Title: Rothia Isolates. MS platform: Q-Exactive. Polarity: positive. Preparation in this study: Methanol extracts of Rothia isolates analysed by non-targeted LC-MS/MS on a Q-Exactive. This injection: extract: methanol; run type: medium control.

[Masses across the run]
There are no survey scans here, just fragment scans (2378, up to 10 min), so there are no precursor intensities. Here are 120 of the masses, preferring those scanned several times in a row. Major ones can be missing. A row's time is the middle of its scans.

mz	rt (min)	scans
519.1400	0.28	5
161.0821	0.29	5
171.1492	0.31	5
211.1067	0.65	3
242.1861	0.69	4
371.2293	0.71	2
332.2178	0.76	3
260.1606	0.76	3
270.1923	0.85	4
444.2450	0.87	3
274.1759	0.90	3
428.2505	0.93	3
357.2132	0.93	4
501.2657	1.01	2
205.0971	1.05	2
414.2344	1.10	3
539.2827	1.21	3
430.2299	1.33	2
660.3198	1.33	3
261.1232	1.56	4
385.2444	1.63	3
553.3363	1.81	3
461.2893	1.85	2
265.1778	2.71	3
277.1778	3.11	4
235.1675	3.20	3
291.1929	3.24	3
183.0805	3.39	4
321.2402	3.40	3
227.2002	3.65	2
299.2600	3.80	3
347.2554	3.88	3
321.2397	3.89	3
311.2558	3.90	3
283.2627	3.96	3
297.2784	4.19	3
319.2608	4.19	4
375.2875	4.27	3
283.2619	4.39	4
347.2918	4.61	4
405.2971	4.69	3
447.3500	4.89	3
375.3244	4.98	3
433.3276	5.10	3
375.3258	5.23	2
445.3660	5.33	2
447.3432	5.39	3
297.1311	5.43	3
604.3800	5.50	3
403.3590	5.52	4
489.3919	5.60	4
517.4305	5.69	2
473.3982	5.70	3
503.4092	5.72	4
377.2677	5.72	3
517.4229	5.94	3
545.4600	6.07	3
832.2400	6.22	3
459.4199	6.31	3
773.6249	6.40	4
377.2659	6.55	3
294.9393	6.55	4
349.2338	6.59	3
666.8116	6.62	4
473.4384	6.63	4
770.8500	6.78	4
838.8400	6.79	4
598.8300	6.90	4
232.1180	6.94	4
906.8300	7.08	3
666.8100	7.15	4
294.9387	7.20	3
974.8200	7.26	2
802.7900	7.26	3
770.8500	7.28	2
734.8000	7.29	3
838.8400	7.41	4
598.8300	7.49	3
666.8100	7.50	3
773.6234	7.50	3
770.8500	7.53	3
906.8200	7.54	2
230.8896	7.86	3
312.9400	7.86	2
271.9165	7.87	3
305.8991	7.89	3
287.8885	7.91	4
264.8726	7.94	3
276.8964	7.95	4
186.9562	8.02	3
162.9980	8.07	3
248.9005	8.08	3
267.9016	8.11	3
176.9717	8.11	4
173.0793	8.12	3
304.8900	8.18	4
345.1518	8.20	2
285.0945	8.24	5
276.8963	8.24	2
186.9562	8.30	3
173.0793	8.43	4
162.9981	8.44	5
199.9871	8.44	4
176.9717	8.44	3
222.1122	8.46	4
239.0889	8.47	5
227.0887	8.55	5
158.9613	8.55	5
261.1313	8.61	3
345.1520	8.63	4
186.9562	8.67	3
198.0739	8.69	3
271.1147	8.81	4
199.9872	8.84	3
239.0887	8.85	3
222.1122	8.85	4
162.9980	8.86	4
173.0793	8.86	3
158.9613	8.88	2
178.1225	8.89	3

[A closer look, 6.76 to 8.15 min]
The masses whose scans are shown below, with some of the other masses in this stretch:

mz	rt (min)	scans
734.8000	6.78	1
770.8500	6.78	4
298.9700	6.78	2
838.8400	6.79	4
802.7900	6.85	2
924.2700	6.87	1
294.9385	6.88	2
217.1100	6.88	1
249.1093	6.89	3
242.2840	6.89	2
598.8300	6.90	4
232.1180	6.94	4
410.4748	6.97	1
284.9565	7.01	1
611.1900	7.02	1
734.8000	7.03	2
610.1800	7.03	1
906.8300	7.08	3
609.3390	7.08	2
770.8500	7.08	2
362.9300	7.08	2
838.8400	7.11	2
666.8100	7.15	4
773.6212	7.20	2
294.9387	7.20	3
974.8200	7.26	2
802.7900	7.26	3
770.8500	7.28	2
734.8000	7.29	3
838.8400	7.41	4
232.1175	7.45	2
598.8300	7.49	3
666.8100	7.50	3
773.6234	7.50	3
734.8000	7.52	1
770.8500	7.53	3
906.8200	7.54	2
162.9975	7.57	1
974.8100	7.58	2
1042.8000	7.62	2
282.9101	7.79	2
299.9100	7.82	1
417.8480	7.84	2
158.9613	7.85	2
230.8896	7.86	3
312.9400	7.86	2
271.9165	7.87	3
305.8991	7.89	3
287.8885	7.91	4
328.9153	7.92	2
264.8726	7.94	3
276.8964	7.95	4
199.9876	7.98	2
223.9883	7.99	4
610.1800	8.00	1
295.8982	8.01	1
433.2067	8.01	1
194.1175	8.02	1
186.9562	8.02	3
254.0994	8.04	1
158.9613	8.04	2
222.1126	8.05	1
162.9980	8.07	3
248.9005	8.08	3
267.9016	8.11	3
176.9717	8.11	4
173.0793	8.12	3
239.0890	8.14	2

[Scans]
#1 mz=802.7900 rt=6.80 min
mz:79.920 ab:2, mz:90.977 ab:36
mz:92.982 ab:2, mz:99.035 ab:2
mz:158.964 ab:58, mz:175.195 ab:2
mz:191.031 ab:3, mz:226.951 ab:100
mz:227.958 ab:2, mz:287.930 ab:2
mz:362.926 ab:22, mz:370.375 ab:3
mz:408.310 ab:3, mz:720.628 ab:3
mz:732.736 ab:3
Likely salt cluster ion: C9H13O20Cl2Na11K+. (p = 0.68)

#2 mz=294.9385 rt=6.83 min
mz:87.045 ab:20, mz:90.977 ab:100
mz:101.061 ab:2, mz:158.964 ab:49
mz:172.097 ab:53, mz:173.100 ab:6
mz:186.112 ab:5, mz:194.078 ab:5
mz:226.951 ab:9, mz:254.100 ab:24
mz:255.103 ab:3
Likely salt cluster ion. (p = 0.80)

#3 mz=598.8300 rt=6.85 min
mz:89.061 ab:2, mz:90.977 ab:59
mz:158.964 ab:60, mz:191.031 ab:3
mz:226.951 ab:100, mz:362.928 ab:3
Likely inorganic or metal-containing ion. (p = 0.80)

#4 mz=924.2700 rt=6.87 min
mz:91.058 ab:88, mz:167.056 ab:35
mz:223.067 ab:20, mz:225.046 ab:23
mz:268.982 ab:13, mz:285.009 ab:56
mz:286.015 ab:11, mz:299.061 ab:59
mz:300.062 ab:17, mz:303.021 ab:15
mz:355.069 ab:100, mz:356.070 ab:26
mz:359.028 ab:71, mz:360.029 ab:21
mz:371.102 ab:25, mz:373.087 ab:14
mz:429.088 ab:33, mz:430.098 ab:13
Likely siloxane background ion. (p = 0.95)

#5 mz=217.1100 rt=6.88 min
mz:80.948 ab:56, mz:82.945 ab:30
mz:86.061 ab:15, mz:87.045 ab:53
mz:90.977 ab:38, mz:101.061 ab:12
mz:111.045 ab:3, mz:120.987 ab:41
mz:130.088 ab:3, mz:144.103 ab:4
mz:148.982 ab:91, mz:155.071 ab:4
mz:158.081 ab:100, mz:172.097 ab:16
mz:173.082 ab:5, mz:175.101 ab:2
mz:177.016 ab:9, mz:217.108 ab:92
Not annotated.

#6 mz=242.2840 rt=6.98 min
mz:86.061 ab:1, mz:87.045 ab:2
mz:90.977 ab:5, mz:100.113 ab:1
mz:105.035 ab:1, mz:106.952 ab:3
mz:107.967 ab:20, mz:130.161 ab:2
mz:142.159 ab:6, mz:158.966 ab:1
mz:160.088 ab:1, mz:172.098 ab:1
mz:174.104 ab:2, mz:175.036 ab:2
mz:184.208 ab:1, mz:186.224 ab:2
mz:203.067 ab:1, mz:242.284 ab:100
The ion is C16H36N+.

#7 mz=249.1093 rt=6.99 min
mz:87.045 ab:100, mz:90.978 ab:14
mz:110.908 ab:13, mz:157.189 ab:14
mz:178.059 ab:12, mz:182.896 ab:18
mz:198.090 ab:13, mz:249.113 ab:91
Ion formula probably C12H18NaO4+. (p = 0.66).
Annotated peaks: 87.045 = C4H7O2+; 198.090 = C10H14O4+•
Possible structures for C12H18O4 [M+Na]+ (probability): 1,3-Butyleneglycol dimethacrylate, C=C(C)C(=O)OCCC(C)OC(=O)C(=C)C: 0.15; not listed: 0.85

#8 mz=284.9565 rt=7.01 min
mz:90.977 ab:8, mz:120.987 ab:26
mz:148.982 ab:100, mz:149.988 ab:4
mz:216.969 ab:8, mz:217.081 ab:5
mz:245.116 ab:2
Likely inorganic or metal-containing ion. (p = 0.80)

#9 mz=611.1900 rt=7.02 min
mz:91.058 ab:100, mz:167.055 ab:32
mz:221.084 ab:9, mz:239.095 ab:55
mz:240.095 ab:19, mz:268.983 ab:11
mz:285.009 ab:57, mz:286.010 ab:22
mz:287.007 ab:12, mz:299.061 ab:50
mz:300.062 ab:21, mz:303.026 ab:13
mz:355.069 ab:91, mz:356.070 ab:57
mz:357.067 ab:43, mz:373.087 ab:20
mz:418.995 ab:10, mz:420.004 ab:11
Likely siloxane background ion. (p = 0.95)

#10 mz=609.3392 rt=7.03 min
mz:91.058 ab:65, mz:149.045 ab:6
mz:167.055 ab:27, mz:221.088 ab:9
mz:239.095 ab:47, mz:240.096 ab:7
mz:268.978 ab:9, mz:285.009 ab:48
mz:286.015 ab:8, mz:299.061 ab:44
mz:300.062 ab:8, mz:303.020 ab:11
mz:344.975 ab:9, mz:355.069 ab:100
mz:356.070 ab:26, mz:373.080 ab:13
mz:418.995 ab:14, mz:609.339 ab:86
Likely siloxane background ion. (p = 0.95)

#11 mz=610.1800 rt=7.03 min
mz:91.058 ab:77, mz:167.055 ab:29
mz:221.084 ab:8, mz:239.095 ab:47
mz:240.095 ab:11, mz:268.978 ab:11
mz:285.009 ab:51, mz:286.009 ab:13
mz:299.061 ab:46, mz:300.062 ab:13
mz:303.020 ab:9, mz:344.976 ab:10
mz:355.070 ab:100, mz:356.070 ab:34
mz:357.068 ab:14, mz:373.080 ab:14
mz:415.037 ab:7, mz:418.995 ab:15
Likely siloxane background ion. (p = 0.95)

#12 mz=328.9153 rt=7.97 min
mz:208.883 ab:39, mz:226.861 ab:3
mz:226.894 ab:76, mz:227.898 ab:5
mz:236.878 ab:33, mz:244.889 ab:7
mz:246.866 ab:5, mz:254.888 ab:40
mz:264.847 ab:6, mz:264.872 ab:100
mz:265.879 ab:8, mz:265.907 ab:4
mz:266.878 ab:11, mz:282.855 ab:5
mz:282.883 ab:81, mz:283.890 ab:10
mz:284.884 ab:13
Likely inorganic or metal-containing ion. (p = 0.80)

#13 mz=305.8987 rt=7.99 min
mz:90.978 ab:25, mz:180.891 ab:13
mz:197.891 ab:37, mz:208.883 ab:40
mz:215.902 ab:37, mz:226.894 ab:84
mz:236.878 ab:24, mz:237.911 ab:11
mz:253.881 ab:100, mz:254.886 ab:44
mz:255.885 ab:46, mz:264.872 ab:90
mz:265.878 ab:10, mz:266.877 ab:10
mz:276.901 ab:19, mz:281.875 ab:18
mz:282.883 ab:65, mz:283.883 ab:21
Likely inorganic or metal-containing ion. (p = 0.80)

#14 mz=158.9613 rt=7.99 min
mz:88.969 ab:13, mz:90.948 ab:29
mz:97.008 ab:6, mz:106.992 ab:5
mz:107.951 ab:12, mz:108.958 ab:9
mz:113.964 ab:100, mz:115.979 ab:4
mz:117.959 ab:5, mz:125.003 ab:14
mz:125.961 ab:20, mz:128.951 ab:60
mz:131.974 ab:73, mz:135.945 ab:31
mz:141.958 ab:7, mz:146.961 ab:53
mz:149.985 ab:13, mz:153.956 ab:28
Likely salt cluster ion. (p = 0.80)

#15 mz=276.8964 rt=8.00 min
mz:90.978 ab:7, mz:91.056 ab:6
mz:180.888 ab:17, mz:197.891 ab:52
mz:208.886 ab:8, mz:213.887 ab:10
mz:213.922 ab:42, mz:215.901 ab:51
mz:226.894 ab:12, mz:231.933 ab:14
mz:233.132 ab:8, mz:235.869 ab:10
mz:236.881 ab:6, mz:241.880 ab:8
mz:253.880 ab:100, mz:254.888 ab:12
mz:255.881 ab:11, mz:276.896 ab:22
Likely inorganic or metal-containing ion. (p = 0.80)

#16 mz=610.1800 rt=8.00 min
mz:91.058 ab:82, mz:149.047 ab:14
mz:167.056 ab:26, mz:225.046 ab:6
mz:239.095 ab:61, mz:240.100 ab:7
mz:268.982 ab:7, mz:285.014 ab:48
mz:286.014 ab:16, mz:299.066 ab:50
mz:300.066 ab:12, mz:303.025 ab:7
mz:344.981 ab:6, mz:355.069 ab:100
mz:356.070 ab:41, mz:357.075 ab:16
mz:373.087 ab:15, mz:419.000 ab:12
Likely siloxane background ion. (p = 0.95)

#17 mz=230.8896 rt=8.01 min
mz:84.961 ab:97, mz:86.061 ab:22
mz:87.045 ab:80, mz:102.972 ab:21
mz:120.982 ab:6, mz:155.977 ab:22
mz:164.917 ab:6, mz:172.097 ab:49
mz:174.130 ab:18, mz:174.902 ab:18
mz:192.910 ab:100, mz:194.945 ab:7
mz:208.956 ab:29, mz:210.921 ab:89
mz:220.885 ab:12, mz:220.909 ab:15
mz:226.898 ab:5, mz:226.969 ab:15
Likely inorganic or metal-containing ion. (p = 0.80)

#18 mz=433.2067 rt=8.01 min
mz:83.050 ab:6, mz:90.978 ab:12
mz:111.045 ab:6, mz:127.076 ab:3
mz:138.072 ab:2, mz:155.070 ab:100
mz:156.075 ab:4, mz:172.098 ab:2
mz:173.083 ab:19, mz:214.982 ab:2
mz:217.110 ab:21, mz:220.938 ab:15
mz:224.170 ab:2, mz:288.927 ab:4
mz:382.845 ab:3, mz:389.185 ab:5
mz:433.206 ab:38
Ion formula probably C20H33O10+. Another ion of the same compound would help confirm this. (p = 0.74).
Annotated peaks: 83.050 = C5H7O+; 155.070 = C8H11O3+; 433.206 = C20H33O10+ precursor

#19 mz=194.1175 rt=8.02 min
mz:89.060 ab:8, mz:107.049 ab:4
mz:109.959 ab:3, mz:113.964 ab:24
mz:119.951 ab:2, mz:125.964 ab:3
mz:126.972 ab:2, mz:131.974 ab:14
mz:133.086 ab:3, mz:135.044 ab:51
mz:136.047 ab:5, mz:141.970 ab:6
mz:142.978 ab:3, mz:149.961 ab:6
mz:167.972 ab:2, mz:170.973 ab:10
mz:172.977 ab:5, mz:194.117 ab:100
Ion formula probably C11H16NO2+.

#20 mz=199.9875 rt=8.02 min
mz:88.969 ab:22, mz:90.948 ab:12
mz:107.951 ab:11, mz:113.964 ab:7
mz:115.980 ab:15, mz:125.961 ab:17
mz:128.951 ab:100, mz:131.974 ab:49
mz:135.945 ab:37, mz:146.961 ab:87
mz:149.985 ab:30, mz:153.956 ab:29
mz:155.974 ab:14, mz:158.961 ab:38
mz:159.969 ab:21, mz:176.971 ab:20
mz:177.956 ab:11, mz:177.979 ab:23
Likely inorganic or metal-containing ion. (p = 0.80)

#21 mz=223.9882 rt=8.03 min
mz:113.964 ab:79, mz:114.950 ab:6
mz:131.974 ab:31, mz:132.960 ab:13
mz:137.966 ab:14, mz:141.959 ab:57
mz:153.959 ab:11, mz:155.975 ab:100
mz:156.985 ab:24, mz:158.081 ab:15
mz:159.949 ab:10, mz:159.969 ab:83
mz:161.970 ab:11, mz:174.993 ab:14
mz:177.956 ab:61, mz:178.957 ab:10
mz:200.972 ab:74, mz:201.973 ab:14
Likely inorganic or metal-containing ion. (p = 0.80)

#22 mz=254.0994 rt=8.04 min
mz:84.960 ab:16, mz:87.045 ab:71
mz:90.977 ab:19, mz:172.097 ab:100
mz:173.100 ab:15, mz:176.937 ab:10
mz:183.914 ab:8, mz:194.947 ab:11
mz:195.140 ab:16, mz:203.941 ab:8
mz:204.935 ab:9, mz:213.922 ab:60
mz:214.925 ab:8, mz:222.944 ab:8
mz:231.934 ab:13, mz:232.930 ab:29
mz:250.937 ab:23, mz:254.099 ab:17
Tentatively 2-[acetyl(2-acetyloxyethyl)amino]ethyl acetate, CC(=O)OCCN(CCOC(C)=O)C(C)=O (C10H17NO5, [M+Na]+). Some main peaks are unassigned, so the spectrum may be mixed.

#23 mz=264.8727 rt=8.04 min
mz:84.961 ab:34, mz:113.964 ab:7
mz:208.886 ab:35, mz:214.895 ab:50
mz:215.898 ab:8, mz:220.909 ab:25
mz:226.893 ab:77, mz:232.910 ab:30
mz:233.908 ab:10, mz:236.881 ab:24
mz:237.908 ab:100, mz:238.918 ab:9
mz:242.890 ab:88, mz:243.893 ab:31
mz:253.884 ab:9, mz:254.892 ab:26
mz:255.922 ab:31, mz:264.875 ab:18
Likely inorganic or metal-containing ion. (p = 0.80)

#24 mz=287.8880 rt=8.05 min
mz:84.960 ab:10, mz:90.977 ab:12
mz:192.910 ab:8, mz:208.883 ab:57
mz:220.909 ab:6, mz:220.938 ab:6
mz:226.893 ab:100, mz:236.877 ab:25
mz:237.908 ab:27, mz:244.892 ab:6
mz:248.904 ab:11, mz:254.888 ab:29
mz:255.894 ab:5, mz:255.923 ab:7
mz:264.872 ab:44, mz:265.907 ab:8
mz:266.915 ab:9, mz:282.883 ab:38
Likely inorganic or metal-containing ion. (p = 0.80)

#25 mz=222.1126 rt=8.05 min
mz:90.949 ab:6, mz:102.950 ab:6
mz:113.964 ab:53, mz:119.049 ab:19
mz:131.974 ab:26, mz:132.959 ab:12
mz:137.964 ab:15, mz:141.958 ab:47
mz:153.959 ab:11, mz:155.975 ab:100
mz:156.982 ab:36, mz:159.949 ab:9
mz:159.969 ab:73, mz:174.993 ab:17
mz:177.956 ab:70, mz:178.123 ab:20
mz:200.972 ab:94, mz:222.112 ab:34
Ion formula probably C12H16NO3+. This spectrum alone may not be enough to confirm it. Some main peaks are unassigned, so the spectrum may be mixed.

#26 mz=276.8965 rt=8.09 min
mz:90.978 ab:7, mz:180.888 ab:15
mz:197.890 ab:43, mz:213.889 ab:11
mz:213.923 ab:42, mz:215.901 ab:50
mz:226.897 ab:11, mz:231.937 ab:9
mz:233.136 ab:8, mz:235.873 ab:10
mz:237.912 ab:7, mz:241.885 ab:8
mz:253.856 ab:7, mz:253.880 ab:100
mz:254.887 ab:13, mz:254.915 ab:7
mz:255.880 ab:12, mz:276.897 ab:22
Likely inorganic or metal-containing ion. (p = 0.80)

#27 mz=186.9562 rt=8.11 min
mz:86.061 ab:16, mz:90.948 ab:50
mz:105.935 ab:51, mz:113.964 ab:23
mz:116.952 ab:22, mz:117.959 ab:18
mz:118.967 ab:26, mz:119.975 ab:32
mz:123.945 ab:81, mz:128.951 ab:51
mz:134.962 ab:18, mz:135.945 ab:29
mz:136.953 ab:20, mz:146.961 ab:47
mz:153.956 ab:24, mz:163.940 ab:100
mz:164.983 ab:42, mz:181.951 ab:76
Likely inorganic or metal-containing ion. (p = 0.80)

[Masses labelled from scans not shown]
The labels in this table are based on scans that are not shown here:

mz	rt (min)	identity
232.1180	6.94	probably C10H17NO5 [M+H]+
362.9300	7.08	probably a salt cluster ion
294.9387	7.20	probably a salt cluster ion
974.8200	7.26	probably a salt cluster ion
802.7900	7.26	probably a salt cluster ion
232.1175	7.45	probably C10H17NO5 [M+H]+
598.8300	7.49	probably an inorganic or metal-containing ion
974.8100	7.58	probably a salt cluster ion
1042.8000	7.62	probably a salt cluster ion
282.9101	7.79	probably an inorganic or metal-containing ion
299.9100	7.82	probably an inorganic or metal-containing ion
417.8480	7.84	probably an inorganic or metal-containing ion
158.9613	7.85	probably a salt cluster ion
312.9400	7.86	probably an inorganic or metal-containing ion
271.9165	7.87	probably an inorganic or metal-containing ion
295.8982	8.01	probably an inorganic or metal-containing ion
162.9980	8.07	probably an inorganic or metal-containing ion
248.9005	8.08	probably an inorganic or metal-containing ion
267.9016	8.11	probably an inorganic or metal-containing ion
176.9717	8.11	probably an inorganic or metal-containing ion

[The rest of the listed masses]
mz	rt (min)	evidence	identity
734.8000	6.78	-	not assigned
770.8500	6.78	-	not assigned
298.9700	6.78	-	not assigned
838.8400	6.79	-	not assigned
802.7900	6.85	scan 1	probably a salt cluster ion
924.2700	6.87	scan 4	probably a siloxane background ion
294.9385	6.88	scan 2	probably a salt cluster ion
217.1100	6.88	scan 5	not assigned
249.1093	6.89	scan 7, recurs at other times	tentatively C12H18NaO4+ (perhaps background, or a peak's tail)
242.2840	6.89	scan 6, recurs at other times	probably C16H36N+ (perhaps background, or a peak's tail)
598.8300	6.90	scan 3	probably an inorganic or metal-containing ion
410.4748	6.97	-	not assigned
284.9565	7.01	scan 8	probably an inorganic or metal-containing ion
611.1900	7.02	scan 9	probably a siloxane background ion
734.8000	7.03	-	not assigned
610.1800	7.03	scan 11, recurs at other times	probably a siloxane background ion (perhaps background, or a peak's tail)
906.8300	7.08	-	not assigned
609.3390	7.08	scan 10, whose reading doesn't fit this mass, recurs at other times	not assigned (perhaps background, or a peak's tail)
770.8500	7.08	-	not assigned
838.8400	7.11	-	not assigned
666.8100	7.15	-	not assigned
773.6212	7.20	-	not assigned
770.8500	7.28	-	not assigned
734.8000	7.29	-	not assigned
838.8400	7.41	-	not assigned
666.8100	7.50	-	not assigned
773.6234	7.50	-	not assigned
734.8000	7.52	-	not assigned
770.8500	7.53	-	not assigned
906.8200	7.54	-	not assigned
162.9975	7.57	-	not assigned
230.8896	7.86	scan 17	probably an inorganic or metal-containing ion
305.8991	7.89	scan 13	probably an inorganic or metal-containing ion
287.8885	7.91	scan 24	probably an inorganic or metal-containing ion
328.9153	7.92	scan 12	probably an inorganic or metal-containing ion
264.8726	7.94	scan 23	probably an inorganic or metal-containing ion
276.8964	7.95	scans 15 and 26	probably an inorganic or metal-containing ion
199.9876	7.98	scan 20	probably an inorganic or metal-containing ion
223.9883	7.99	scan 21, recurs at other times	probably an inorganic or metal-containing ion (perhaps background, or a peak's tail)
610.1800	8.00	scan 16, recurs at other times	probably a siloxane background ion (perhaps background, or a peak's tail)
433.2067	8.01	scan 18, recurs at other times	tentatively C20H33O10+ (perhaps background, or a peak's tail)
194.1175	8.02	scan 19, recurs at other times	tentatively C11H16NO2+ (perhaps background, or a peak's tail)
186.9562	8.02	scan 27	probably an inorganic or metal-containing ion
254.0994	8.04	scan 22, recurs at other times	tentatively 2-[acetyl(2-acetyloxyethyl)amino]ethyl acetate, C10H17NO5 [M+Na]+ (the spectrum may be mixed), usually a lab contaminant (perhaps background, or a peak's tail)
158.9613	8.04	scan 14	probably a salt cluster ion
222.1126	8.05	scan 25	tentatively C12H16NO3+ (the spectrum may be mixed)
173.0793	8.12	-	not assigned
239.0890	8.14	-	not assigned